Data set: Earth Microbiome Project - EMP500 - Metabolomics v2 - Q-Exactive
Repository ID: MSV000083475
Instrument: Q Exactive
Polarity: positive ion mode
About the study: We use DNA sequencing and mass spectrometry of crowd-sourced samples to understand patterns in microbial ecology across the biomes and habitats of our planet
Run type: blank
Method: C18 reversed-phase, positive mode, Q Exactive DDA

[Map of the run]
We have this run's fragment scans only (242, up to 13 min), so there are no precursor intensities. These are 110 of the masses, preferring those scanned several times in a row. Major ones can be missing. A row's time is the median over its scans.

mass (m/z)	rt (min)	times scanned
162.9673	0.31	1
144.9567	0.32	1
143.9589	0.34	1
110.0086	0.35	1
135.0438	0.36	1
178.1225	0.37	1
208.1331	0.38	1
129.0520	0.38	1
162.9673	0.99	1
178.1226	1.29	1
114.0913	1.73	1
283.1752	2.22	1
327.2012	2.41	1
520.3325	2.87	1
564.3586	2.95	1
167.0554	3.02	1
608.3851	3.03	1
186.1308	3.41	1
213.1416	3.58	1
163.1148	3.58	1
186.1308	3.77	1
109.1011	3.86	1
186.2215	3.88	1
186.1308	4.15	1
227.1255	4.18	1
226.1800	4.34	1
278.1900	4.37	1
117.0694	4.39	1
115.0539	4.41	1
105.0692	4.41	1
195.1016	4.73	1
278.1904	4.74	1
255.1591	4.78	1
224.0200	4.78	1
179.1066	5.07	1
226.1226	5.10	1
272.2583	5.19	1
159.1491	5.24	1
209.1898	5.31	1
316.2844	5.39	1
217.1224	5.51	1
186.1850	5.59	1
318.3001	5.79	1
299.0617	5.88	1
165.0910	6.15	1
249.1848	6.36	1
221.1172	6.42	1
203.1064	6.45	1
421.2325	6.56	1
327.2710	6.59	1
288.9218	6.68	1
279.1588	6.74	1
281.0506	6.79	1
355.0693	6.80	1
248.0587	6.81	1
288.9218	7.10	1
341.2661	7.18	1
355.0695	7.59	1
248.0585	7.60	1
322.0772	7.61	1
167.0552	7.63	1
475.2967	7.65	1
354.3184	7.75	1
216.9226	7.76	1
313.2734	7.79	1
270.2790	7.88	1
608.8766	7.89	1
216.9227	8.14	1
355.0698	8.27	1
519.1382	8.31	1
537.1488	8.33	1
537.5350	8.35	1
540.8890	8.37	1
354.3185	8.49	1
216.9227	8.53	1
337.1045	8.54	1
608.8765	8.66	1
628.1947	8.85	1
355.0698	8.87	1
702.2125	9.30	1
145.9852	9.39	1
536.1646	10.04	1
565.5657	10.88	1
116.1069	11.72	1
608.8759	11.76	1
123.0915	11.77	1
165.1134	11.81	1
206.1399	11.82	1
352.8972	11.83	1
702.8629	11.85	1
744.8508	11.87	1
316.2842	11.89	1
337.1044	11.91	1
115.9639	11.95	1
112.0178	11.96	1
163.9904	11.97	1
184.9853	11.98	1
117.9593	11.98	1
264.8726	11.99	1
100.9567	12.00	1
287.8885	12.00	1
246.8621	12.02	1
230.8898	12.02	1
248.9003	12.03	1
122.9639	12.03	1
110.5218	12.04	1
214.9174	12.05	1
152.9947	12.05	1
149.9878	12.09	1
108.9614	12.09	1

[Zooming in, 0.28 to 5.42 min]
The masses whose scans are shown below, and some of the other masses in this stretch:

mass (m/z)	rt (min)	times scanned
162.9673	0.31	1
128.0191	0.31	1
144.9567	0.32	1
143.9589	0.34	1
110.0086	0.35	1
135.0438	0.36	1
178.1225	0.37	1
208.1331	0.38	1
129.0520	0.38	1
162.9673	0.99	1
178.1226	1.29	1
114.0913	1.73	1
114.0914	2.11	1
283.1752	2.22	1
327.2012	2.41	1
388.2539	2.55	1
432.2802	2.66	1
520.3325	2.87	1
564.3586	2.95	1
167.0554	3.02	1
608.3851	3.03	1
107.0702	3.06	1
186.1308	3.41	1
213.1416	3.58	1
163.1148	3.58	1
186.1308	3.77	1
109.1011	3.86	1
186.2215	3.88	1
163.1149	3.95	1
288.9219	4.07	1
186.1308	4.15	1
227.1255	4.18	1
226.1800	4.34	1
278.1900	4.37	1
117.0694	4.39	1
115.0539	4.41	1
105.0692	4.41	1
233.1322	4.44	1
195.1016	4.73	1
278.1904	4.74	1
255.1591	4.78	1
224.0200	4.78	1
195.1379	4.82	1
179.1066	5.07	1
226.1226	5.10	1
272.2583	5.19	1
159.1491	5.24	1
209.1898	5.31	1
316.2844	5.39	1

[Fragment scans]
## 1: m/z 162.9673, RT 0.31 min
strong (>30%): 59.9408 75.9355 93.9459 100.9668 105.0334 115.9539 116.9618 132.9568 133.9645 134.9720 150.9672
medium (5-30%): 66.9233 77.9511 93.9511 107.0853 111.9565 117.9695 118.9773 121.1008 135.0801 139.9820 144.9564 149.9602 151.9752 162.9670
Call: Likely inorganic or metal-containing ion.

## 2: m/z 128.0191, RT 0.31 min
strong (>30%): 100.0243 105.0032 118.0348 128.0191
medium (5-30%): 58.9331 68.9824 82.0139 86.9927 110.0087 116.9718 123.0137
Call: Likely magnesium adduct ion: MgC3H6NO3+.

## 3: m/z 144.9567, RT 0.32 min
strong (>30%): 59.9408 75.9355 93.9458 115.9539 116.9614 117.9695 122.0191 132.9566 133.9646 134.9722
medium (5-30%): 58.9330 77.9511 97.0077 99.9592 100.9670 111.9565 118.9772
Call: Likely inorganic or metal-containing ion.

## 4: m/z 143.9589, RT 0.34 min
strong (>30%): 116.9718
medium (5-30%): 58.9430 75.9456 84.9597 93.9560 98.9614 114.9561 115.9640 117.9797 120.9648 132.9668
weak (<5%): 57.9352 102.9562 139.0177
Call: Likely inorganic or metal-containing ion.

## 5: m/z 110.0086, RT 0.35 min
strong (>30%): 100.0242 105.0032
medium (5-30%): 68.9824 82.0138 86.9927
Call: Likely magnesium adduct ion: MgC3H4NO2+.

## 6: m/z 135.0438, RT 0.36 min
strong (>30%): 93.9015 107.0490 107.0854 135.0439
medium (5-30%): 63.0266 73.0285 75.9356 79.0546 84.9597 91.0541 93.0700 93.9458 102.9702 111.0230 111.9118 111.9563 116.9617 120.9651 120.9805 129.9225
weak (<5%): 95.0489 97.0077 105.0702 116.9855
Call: Best ion formula, uncertain: C8H7O2+. This scan alone may not settle the call.

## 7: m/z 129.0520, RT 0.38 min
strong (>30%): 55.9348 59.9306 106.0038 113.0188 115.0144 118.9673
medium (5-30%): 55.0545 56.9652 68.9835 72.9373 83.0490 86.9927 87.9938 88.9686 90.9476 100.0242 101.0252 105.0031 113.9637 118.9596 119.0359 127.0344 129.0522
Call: Best ion formula, uncertain: C4H10NaO3+. This spectrum alone may not be enough to confirm it. Much of the strong signal is not assigned to this ion.

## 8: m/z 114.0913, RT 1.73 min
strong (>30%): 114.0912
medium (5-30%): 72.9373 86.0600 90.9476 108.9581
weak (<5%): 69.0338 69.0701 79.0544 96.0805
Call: Best ion formula, uncertain: C6H12NO+.

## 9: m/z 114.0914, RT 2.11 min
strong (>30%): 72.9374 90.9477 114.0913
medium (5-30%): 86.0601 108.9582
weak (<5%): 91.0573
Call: Best ion formula, uncertain: C6H12NO+.

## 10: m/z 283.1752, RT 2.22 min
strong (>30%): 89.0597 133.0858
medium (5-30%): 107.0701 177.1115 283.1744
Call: Likely Hexaethylene glycol, OCCOCCOCCOCCOCCOCCO (C12H26O7, [M+H]+). Class: Organooxygen compounds.
Fragment ions: m/z 89.0597 C4H9O2+ from *CCOCCO; m/z 107.0701 C4H11O3+ from *OCCOCCO; m/z 133.0858 C6H13O3+ from *CCOCCOCCO; m/z 177.1115 C8H17O4+ from *CCOCCOCCOCCO; m/z 283.1744 C12H27O7+ (precursor)
Candidates for C12H26O7 [M+H]+, with the chance of each: Hexaethylene glycol, OCCOCCOCCOCCOCCOCCO, p=0.83; other, p=0.17

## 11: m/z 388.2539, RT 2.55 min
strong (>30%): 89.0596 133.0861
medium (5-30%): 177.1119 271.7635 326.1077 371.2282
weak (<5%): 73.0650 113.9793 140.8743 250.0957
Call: Likely Octaethylene glycol, OCCOCCOCCOCCOCCOCCOCCOCCO (C16H34O9, [M+NH4]+). Class: Organooxygen compounds.
Fragment ions: m/z 73.0650 C4H9O+; m/z 89.0596 C4H9O2+ from *CCOCCO; m/z 133.0861 C6H13O3+ from *CCOCCOCCO; m/z 177.1119 C8H17O4+ from *CCOCCOCCOCCO; m/z 371.2282 C16H35O9+ (NH3 lost)
Candidates for C16H34O9 [M+NH4]+, with the chance of each: Octaethylene glycol, OCCOCCOCCOCCOCCOCCOCCOCCO, p=0.89; other, p=0.11

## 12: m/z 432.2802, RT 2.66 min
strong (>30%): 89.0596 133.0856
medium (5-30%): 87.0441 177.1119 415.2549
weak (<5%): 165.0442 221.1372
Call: Likely Nonaethylene glycol, OCCOCCOCCOCCOCCOCCOCCOCCOCCO (C18H38O10, [M+NH4]+). Class: Organooxygen compounds.
Fragment ions: m/z 87.0441 C4H7O2+; m/z 89.0596 C4H9O2+ from *CCOCCO; m/z 133.0856 C6H13O3+ from *CCOCCOCCO; m/z 177.1119 C8H17O4+ from *CCOCCOCCOCCO; m/z 221.1372 C10H21O5+ from *CCOCCOCCOCCOCCO; m/z 415.2549 C18H39O10+ (NH3 lost)
Candidates for C18H38O10 [M+NH4]+, with the chance of each: Nonaethylene glycol, OCCOCCOCCOCCOCCOCCOCCOCCOCCO, p=0.87; other, p=0.13

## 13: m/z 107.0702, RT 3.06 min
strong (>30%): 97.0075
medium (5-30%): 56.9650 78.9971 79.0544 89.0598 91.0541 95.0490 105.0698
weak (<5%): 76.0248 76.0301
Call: Ion C4H11O3+, likely [M+H]+ of C4H10O3; structure open. Much of the strong signal is not assigned to this ion.

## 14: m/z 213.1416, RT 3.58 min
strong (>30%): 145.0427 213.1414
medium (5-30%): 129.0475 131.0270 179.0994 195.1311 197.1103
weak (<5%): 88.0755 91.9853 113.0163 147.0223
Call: Neutral losses: H2O to 195.1311.

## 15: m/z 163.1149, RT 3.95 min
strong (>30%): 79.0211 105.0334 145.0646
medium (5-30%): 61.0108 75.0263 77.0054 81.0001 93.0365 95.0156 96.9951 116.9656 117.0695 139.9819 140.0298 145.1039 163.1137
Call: Best ion formula, uncertain: C8H19OS+. This spectrum alone may not be enough to confirm it. Much of the strong signal is not assigned to this ion.

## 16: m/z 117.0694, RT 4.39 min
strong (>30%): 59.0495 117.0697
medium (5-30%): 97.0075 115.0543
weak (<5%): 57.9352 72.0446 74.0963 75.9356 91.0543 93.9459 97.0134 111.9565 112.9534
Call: The ion is C9H9+. This scan alone may not settle the call.

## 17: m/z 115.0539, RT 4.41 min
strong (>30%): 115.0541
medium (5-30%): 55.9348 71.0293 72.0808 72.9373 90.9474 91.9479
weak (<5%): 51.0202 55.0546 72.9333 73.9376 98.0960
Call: Likely inorganic or metal-containing ion. This scan alone may not settle the call.

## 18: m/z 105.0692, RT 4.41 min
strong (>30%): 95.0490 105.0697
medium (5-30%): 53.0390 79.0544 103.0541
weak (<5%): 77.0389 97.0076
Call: By mass alone: 103.0541 C8H7+, 79.0544 C6H7+, 77.0389 C6H5+, 53.0390 C4H5+.

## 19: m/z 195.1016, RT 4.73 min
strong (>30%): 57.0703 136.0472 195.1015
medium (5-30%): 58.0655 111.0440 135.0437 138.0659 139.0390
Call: Best ion formula, uncertain: C11H15O3+.
Fragment ions: m/z 57.0703 C4H9+; m/z 111.0440 C6H7O2+ (C5H8O lost); m/z 135.0437 C8H7O2+ (C3H8O lost); m/z 139.0390 C7H7O3+ (C4H8 lost); m/z 195.1015 C11H15O3+ (precursor)

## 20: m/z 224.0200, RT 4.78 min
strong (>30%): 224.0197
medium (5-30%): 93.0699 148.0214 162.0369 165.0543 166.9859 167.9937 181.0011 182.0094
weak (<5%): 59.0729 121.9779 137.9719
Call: Likely 1-(1,3-benzothiazol-2-ylsulfanyl)propan-2-one, CC(=O)CSc1nc2ccccc2s1 (C10H9NOS2, [M+H]+). Class: Benzothiazoles.
Fragment ions: m/z 93.0699 C7H9+; m/z 148.0214 C8H6NS+ (C2H4OS lost); m/z 162.0369 C9H8NS+ (CH2OS lost); m/z 166.9859 C7H5NS2+•; m/z 167.9937 C7H6NS2+ from *Sc1nc2ccccc2s1; m/z 181.0011 C8H7NS2+•; m/z 182.0094 C8H8NS2+ (C2H2O lost); m/z 224.0197 C10H10NOS2+ (precursor)
Candidates for C10H9NOS2 [M+H]+, with the chance of each: 1-(1,3-benzothiazol-2-ylsulfanyl)propan-2-one, CC(=O)CSc1nc2ccccc2s1, p=0.74; other, p=0.26

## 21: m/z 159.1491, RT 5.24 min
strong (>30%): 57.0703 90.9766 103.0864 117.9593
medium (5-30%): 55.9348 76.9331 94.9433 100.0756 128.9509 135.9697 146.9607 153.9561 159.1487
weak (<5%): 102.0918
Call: Likely N-Nitrosodibutylamine (NDBA), CCCCN(CCCC)N=O (C8H18N2O, [M+H]+). Class: Organonitrogen compounds.
Fragment ions: m/z 57.0703 C4H9+ from *CCCC; m/z 100.0756 C5H10NO+ (C3H9N lost); m/z 102.0918 C5H12NO+ (C3H7N lost); m/z 103.0864 C4H11N2O+ from *N(CCCC)N=O; m/z 159.1487 C8H19N2O+ (precursor)
Candidates for C8H18N2O [M+H]+, with the chance of each: N-Nitrosodibutylamine (NDBA), CCCCN(CCCC)N=O, p=0.72; N,N-bis(2-methylpropyl)nitrous amide, CC(C)CN(CC(C)C)N=O, p=0.09; other, p=0.19

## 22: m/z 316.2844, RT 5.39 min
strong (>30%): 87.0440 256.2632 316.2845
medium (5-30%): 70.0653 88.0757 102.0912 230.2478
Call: Tentatively 2-[dodecyl(2-hydroxyethyl)amino]ethyl acetate, CCCCCCCCCCCCN(CCO)CCOC(C)=O or a related isomer (C18H37NO3, [M+H]+).
Fragment ions: m/z 70.0653 C4H8N+; m/z 87.0440 C4H7O2+; m/z 88.0757 C4H10NO+; m/z 102.0912 C5H12NO+; m/z 230.2478 C14H32NO+ (C4H6O2 lost); m/z 256.2632 C16H34NO+ (C2H4O2 lost); m/z 316.2845 C18H38NO3+ (precursor)
Candidates for C18H37NO3 [M+H]+, with the chance of each: 2-[dodecyl(2-hydroxyethyl)amino]ethyl acetate, CCCCCCCCCCCCN(CCO)CCOC(C)=O, p=0.35; other, p=0.65

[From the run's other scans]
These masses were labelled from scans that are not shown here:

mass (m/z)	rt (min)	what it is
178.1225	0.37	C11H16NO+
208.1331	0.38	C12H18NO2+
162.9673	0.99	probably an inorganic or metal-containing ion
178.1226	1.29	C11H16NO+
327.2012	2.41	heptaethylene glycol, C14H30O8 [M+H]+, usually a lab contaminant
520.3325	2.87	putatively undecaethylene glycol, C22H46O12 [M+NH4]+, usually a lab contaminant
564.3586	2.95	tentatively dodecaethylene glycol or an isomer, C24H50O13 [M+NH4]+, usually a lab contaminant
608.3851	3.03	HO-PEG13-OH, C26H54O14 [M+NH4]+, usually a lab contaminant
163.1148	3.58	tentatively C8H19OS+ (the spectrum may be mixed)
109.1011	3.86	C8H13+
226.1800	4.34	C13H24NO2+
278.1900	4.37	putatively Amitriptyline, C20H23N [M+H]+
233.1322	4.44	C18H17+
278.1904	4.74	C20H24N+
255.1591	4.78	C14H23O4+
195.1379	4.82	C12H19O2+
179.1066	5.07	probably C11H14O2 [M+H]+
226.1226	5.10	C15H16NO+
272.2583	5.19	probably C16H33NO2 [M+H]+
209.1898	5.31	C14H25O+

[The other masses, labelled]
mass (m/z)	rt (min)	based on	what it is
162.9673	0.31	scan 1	probably an inorganic or metal-containing ion
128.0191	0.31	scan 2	probably a magnesium adduct ion
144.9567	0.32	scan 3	probably an inorganic or metal-containing ion
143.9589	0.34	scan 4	probably an inorganic or metal-containing ion
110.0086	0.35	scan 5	probably a magnesium adduct ion
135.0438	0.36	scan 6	tentatively C8H7O2+
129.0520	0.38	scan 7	tentatively C4H10NaO3+ (the spectrum may be mixed)
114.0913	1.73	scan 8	tentatively C6H12NO+
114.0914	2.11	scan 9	tentatively C6H12NO+
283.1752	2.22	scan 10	likely Hexaethylene glycol, C12H26O7 [M+H]+, usually a lab contaminant
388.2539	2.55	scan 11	likely Octaethylene glycol, C16H34O9 [M+NH4]+, usually a lab contaminant
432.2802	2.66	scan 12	likely Nonaethylene glycol, C18H38O10 [M+NH4]+, usually a lab contaminant
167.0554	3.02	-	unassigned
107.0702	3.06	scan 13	probably C4H10O3 [M+H]+ (the spectrum may be mixed)
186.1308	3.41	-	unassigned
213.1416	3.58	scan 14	unassigned
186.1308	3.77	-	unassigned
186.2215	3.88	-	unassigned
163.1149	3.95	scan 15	tentatively C8H19OS+ (the spectrum may be mixed)
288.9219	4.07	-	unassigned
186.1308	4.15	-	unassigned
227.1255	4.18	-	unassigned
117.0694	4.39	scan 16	probably C9H9+
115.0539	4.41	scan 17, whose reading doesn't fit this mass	unassigned
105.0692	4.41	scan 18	unassigned
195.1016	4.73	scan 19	tentatively C11H15O3+
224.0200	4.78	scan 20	likely 1-(1,3-benzothiazol-2-ylsulfanyl)propan-2-one, C10H9NOS2 [M+H]+, usually a lab contaminant
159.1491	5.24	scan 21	likely N-Nitrosodibutylamine (NDBA), C8H18N2O [M+H]+
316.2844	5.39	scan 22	tentatively 2-[dodecyl(2-hydroxyethyl)amino]ethyl acetate or an isomer, C18H37NO3 [M+H]+, usually a lab contaminant